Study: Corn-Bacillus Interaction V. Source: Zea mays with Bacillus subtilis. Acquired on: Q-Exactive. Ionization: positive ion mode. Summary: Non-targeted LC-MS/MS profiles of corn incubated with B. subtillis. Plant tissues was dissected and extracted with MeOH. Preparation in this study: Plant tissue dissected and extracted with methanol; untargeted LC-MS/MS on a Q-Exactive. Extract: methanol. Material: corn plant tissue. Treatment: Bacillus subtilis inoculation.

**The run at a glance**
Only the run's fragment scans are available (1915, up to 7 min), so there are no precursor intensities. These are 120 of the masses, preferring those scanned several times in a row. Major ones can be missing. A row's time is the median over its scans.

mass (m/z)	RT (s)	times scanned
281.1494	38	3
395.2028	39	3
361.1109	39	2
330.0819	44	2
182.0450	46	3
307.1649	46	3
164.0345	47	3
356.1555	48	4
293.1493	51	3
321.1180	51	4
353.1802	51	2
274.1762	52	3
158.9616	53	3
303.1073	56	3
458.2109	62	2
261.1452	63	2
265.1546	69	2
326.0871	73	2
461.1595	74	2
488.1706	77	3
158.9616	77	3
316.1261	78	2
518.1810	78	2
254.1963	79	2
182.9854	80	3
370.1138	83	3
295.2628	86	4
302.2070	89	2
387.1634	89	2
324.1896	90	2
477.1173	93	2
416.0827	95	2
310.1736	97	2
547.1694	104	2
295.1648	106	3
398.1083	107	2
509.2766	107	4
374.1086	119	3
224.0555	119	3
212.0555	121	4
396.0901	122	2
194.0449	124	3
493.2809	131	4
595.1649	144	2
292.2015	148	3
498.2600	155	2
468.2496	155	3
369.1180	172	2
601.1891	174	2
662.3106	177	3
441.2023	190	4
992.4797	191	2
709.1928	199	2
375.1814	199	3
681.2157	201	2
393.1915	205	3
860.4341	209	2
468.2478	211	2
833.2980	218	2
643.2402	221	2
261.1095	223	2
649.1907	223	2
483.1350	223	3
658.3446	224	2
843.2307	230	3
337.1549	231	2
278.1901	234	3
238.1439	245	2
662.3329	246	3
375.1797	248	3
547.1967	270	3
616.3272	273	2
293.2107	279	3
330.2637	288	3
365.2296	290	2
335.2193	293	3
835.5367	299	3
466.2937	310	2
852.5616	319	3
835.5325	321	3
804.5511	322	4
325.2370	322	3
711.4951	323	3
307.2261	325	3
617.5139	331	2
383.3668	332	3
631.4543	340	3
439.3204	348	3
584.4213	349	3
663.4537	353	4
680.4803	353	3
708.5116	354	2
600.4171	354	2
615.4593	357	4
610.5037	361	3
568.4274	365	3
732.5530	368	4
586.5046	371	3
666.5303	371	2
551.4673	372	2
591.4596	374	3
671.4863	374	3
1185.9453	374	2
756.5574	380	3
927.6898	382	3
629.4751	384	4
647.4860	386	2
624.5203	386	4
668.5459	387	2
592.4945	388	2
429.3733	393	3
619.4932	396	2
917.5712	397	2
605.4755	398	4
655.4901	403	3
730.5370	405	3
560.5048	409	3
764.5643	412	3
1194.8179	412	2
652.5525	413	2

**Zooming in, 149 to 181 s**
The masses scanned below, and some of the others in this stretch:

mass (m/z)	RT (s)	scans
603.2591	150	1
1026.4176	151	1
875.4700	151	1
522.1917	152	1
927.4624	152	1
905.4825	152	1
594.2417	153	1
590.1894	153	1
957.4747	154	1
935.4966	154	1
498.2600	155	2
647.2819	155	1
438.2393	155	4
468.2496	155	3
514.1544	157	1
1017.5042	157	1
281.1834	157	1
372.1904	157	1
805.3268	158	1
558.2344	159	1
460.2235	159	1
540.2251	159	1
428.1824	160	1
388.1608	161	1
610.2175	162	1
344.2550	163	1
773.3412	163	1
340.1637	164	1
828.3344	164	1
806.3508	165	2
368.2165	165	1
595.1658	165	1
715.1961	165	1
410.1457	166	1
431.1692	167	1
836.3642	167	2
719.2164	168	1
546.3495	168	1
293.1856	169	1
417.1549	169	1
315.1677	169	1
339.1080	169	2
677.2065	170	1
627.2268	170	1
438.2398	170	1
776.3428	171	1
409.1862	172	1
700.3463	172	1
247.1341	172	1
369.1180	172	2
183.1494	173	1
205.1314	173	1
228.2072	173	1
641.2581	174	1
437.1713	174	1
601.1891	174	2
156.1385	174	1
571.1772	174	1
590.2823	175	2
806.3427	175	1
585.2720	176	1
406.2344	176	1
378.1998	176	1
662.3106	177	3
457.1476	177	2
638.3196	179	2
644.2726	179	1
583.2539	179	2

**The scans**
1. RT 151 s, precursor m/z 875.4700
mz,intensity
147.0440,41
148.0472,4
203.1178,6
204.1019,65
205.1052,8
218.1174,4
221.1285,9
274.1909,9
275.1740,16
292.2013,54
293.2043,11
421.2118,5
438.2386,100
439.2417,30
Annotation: Fragments: 438.2386 C25H32N3O4+, 292.2013 C16H26N3O2+, 204.1019 C12H14NO2+, 147.0440 C9H7O2+. Ion formula probably C50H63N6O8+. (p = 0.67)

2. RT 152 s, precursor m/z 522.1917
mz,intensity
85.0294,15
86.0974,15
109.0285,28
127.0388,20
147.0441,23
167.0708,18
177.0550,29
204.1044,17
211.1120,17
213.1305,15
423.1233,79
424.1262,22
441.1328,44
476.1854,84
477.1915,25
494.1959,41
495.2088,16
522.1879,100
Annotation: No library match. No formula scored well. Precursor loses CO to 494.1959, CH2O2 to 476.1854. Low-mass fragments fit 86.0974 C5H12N+, 85.0294 C4H5O2+. Possible markers: 86.0974 (leucine or isoleucine immonium).

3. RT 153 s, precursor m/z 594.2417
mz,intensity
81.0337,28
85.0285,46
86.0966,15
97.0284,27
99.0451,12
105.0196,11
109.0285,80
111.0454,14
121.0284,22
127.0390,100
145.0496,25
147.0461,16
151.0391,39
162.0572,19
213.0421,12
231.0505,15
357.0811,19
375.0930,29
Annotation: Fragment formulas: 151.0391 C8H7O3+, 127.0390 C6H7O3+, 109.0285 C6H5O2+, 85.0285 C4H5O2+. Ion formula probably C25H40NO15+. (p = 0.56)

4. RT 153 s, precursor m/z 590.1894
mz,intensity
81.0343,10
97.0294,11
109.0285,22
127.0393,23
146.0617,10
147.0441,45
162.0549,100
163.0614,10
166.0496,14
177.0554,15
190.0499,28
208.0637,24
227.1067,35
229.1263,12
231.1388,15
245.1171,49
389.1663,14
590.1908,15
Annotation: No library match. No formula scored well. Low-mass fragments fit 97.0294 C5H5O2+, 81.0343 C5H5O+.

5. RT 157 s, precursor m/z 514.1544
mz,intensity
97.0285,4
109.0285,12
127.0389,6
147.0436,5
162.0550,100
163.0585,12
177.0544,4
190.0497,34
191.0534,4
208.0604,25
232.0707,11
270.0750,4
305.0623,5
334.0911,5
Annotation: Assigned ions: 190.0497 C10H8NO3+, 162.0550 C9H8NO2+. The ion is C22H28NO13+. (p = 0.97)

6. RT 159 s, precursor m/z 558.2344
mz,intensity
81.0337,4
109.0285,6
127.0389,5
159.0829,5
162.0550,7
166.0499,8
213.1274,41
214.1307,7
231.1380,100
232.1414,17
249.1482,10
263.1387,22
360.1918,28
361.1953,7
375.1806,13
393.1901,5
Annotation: Fragment formulas: 375.1806 C21H27O6+, 249.1482 C15H21O3+, 231.1380 C15H19O2+, 213.1274 C15H17O+. Ion formula probably C29H36NO10+. (p = 0.55)

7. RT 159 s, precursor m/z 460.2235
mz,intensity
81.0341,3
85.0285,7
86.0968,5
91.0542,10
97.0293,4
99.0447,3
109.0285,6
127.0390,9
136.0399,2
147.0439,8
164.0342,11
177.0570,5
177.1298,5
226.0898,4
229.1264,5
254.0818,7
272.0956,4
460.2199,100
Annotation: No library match. No formula scored well. Low-mass fragments fit 97.0293 C5H5O2+, 91.0542 C7H7+, 86.0968 C5H12N+, 85.0285 C4H5O2+, 81.0341 C5H5O+. Possible markers: 91.0542 (benzyl or tropylium), 86.0968 (leucine or isoleucine immonium).

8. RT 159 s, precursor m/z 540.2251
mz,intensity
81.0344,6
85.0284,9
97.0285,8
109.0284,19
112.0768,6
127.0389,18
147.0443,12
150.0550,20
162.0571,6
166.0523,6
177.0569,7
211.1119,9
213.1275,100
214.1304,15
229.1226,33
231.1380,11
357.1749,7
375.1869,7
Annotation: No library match. No formula scored well. Low-mass fragments fit 112.0768 C6H10NO+, 85.0284 C4H5O2+, 81.0344 C5H5O+.

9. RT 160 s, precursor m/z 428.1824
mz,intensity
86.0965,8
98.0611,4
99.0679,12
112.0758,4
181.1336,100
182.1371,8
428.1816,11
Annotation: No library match. Tentative formulas, best first: C22H26N3O6+ 0.34. Low-mass fragments fit 86.0965 C5H12N+.

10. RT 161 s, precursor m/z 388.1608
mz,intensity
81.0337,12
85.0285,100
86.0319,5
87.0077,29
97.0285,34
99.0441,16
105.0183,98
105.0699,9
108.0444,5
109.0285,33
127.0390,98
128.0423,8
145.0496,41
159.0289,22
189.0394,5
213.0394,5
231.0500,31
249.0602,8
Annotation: Fragments: 145.0496 C6H9O4+, 127.0390 C6H7O3+, 109.0285 C6H5O2+, 105.0183 C3H5O4+, 97.0285 C5H5O2+, 85.0285 C4H5O2+. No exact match. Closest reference: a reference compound, Cc1cc(OC2OC(COC(=O)CC(=O)O)C(O)C(O)C2O)c(C(C)C)cc1O ([M+NH4]+ 432.1864), shifted by -44.0262 (-C2H4O). So [M+NH4]+ of C17H22O9. The scaffold is a hypothesis.

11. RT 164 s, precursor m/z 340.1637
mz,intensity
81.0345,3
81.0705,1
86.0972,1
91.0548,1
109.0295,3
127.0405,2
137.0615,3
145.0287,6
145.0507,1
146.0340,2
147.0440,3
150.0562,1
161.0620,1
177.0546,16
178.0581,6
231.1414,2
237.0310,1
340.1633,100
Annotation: C17H23N3NaO3+; most likely C17H23N3O3 as [M+Na]+. No structure assigned. This ion alone may not settle the call. (p = 0.88)

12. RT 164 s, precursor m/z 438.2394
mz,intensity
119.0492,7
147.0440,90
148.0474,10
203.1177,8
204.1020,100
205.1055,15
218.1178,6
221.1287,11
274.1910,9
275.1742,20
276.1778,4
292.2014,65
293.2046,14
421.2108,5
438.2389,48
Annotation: Neutral losses: C9H6O2 (a coumaroyl unit) to 292.2014. Characteristic ions: 147.0440 coumaroyl acylium. [M+H]+ of Dicoumaroyl Spermidine (C25H31N3O4); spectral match. O=C(C=Cc1ccc(O)cc1)NCCCCNCCCNC(=O)C=Cc1ccc(O)cc1

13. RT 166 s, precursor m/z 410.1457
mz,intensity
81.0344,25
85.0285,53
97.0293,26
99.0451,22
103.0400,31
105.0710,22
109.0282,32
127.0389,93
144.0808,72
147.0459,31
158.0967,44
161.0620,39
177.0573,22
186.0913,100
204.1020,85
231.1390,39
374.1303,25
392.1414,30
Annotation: Ion formula probably C19H24NO9+. This ion alone may not settle the call. (p = 0.66)

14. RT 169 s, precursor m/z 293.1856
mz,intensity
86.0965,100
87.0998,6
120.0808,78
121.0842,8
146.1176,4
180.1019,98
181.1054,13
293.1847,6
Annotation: Assigned product ions: 180.1019 C10H14NO2+, 146.1176 C7H16NO2+, 120.0808 C8H10N+, 86.0965 C5H12N+. Tentatively COC(=O)C(Cc1ccccc1)NC(=O)C(N)CC(C)C or a related isomer (C16H24N2O3, [M+H]+). (p = 0.70)

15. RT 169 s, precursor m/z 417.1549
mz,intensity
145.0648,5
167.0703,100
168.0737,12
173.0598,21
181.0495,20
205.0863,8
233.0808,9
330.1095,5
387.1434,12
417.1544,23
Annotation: Fragments: 387.1434 C21H23O7+, 233.0808 C13H13O4+, 205.0863 C12H13O3+, 181.0495 C9H9O4+, 173.0598 C11H9O2+, 167.0703 C9H11O3+. The ion is C22H25O8+. (p = 0.99). Class: Furanoid lignans.
Structure candidates for C22H26O9 [M+H-H2O]+, most likely first:
Ciwujiatone, COc1cc(C(=O)C2COC(c3cc(OC)c(O)c(OC)c3)C2CO)cc(OC)c1O (0.31)
none of these (0.69)

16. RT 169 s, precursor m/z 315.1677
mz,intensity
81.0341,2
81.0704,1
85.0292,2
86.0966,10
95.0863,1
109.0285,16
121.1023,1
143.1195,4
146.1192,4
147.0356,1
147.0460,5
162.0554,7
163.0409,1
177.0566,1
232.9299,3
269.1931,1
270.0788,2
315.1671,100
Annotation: Comes out with scan 14, and the two masses fit one molecule, C16H24N2O3, as [M+H]+ there and [M+Na]+ here. That would make the ion C16H24N2NaO3+.

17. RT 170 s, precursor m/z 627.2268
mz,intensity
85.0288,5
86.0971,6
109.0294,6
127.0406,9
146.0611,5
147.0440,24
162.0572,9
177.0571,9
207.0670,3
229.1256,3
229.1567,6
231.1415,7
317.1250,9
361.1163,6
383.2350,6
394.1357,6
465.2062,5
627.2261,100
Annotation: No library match. No formula scored well. Low-mass fragments fit 109.0294 C6H5O2+, 86.0971 C5H12N+, 85.0288 C4H5O2+. Possible markers: 86.0971 (leucine or isoleucine immonium).

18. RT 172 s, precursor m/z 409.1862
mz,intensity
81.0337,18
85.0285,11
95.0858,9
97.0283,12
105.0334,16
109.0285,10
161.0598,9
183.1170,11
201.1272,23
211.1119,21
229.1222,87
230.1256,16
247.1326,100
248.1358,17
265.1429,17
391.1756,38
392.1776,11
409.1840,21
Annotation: Fragments: 247.1326 C15H19O3+, 229.1222 C15H17O2+. C21H29O8+; most likely C21H28O8 as [M+H]+. No structure assigned. (p = 0.81)

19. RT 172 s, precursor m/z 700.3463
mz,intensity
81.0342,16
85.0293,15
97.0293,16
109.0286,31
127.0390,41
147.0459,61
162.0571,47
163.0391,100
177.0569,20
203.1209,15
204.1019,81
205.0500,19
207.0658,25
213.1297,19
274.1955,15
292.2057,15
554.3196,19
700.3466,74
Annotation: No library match. No formula scored well. Low-mass fragments fit 97.0293 C5H5O2+, 85.0293 C4H5O2+, 81.0342 C5H5O+.

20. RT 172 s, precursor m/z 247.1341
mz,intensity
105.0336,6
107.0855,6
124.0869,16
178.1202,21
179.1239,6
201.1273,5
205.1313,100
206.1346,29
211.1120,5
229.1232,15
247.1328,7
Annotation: Ion formula probably C15H19O3+. Possibly formed in the source. Much of the strong signal is not assigned to this ion.

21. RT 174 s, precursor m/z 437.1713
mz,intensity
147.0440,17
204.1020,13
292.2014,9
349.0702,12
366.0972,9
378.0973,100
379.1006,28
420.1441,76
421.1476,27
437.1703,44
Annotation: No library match. Tentative formulas, best first: C22H26N2NaO6+ 0.12. Precursor loses NH3 to 420.1441, C3H9N to 378.0973.

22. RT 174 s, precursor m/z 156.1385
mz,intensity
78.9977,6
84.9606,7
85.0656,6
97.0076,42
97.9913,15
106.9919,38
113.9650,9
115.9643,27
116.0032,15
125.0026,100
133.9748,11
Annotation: Ion formula probably C9H18NO+. Possibly formed in the source. Much of the strong signal is not assigned to this ion.

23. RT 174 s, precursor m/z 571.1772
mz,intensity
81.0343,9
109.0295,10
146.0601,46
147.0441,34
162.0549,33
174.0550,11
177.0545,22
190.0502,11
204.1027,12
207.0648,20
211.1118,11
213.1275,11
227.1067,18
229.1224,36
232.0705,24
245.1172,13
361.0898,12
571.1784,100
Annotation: Fragments: 229.1224 C15H17O2+, 177.0545 C10H9O3+, 147.0441 C9H7O2+. C27H32NaO12+; most likely C27H32O12 as [M+Na]+. No structure assigned. (p = 0.90).
Structure candidates for C27H32O12 [M+Na]+, most likely first:
COc1cc(C=CC(=O)OCC2OC(Oc3c(OC)cc(C=CCO)cc3OC)C(O)C(O)C2O)ccc1O (in silico) (0.18)
none of these (0.82)

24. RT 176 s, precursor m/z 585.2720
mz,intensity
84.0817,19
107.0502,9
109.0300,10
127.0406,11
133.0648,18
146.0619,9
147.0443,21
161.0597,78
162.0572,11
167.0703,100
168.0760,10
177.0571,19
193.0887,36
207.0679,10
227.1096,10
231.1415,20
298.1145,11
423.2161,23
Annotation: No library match. No formula scored well. Low-mass fragments fit 107.0502 C7H7O+, 84.0817 C5H10N+. Possible markers: 84.0817 (lysine or pipecolate immonium).

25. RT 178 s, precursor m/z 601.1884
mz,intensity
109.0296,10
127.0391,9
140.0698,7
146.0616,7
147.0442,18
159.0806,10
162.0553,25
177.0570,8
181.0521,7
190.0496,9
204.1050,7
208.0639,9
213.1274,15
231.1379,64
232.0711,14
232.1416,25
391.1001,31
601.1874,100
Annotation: Ion formula probably C28H34NaO13+. A better scan would help confirm this. (p = 0.78)

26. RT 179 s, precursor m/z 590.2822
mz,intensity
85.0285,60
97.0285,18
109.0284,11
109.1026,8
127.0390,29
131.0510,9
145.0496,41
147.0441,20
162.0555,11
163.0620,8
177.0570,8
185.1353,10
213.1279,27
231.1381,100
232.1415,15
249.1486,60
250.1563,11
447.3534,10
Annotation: Assigned product ions: 249.1486 C15H21O3+, 231.1381 C15H19O2+, 213.1279 C15H17O+, 145.0496 C6H9O4+, 127.0390 C6H7O3+, 85.0285 C4H5O2+. C27H44NO13+; most likely C27H40O13 as [M+NH4]+. No structure assigned. (p = 0.78)

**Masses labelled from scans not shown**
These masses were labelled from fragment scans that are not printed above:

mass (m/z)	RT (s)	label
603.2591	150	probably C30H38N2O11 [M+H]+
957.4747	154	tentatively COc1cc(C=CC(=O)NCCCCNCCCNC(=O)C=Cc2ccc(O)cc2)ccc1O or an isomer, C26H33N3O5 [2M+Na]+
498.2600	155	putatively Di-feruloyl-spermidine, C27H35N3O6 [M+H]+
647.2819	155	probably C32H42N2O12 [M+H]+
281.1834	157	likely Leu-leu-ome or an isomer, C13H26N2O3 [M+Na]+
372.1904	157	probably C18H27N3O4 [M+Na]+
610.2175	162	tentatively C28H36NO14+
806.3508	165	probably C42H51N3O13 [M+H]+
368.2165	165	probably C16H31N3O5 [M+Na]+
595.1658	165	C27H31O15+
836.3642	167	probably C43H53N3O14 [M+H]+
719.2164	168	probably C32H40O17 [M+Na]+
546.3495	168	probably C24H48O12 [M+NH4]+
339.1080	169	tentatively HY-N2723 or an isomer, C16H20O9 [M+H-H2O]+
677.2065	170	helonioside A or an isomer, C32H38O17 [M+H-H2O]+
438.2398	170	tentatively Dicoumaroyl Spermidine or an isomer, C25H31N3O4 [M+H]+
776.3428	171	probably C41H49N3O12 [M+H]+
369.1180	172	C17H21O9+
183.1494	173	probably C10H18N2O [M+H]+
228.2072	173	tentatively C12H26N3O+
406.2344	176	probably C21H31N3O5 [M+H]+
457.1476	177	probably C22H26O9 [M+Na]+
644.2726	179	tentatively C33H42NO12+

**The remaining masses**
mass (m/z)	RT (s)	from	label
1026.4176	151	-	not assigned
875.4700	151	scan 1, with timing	probably [2M+H]+ of the molecule that gives 438.2393 (putatively Dicoumaroyl Spermidine)
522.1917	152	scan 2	not assigned
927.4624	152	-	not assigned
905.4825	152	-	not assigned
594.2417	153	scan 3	tentatively C25H40NO15+
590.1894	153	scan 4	not assigned
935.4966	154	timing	probably [2M+H]+ of the molecule that gives 957.4747 (C26H33N3O5)
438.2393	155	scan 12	putatively Dicoumaroyl Spermidine, C25H31N3O4 [M+H]+
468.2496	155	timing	probably [M+H]+ of the molecule that gives 957.4747 (C26H33N3O5)
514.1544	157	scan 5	C22H28NO13+
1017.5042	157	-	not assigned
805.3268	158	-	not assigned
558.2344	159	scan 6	tentatively C29H36NO10+
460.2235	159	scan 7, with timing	probably [M+Na]+ of the molecule that gives 438.2393 (putatively Dicoumaroyl Spermidine)
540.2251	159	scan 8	not assigned
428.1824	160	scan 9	not assigned
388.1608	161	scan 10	probably C17H22O9 [M+NH4]+
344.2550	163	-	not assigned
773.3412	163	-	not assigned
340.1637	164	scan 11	probably C17H23N3O3 [M+Na]+
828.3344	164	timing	probably [M+Na]+ of the molecule that gives 806.3508 (C42H51N3O13)
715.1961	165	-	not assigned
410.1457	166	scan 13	tentatively C19H24NO9+
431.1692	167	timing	probably [M+Na]+ of the molecule that gives 409.1862 (C21H28O8)
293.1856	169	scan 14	tentatively COC(=O)C(Cc1ccccc1)NC(=O)C(N)CC(C)C or an isomer, C16H24N2O3 [M+H]+
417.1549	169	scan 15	C22H25O8+
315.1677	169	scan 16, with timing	probably [M+Na]+ of the molecule that gives 293.1856 (tentatively COC(=O)C(Cc1ccccc1)NC(=O)C(N)CC(C)C or an isomer)
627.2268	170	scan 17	not assigned
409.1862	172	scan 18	probably C21H28O8 [M+H]+
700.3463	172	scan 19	not assigned
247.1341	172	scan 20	tentatively C15H19O3+ (the spectrum may be mixed)
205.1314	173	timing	probably [M+Na]+ of the molecule that gives 183.1494 (C10H18N2O)
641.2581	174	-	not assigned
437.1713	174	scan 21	not assigned
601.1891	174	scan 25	tentatively C28H34NaO13+
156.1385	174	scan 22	tentatively C9H18NO+ (the spectrum may be mixed)
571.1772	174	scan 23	probably C27H32O12 [M+Na]+
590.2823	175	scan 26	probably C27H40O13 [M+NH4]+
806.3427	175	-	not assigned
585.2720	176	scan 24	not assigned
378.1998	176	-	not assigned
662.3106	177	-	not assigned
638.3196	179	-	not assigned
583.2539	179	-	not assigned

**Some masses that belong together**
- At 154 s, 3 masses probably come from one molecule, tentatively COc1cc(C=CC(=O)NCCCCNCCCNC(=O)C=Cc2ccc(O)cc2)ccc1O or an isomer (C26H33N3O5): 957.4747 [2M+Na]+, 468.2496 [M+H]+ and 935.4966 [2M+H]+.
- At 155 s, 3 masses probably come from one molecule, putatively Dicoumaroyl Spermidine (C25H31N3O4): 438.2393 [M+H]+, 460.2235 [M+Na]+ and 875.4700 [2M+H]+.
- At 165 s, 2 masses probably come from one molecule, C42H51N3O13: 806.3508 [M+H]+ and 828.3344 [M+Na]+.
- At 169 s, 2 masses probably come from one molecule, tentatively COC(=O)C(Cc1ccccc1)NC(=O)C(N)CC(C)C or an isomer (C16H24N2O3): 293.1856 [M+H]+ and 315.1677 [M+Na]+.
- At 172 s, 2 masses probably come from one molecule, C21H28O8: 409.1862 [M+H]+ and 431.1692 [M+Na]+.
- At 173 s, 2 masses probably come from one molecule, C10H18N2O: 183.1494 [M+H]+ and 205.1314 [M+Na]+.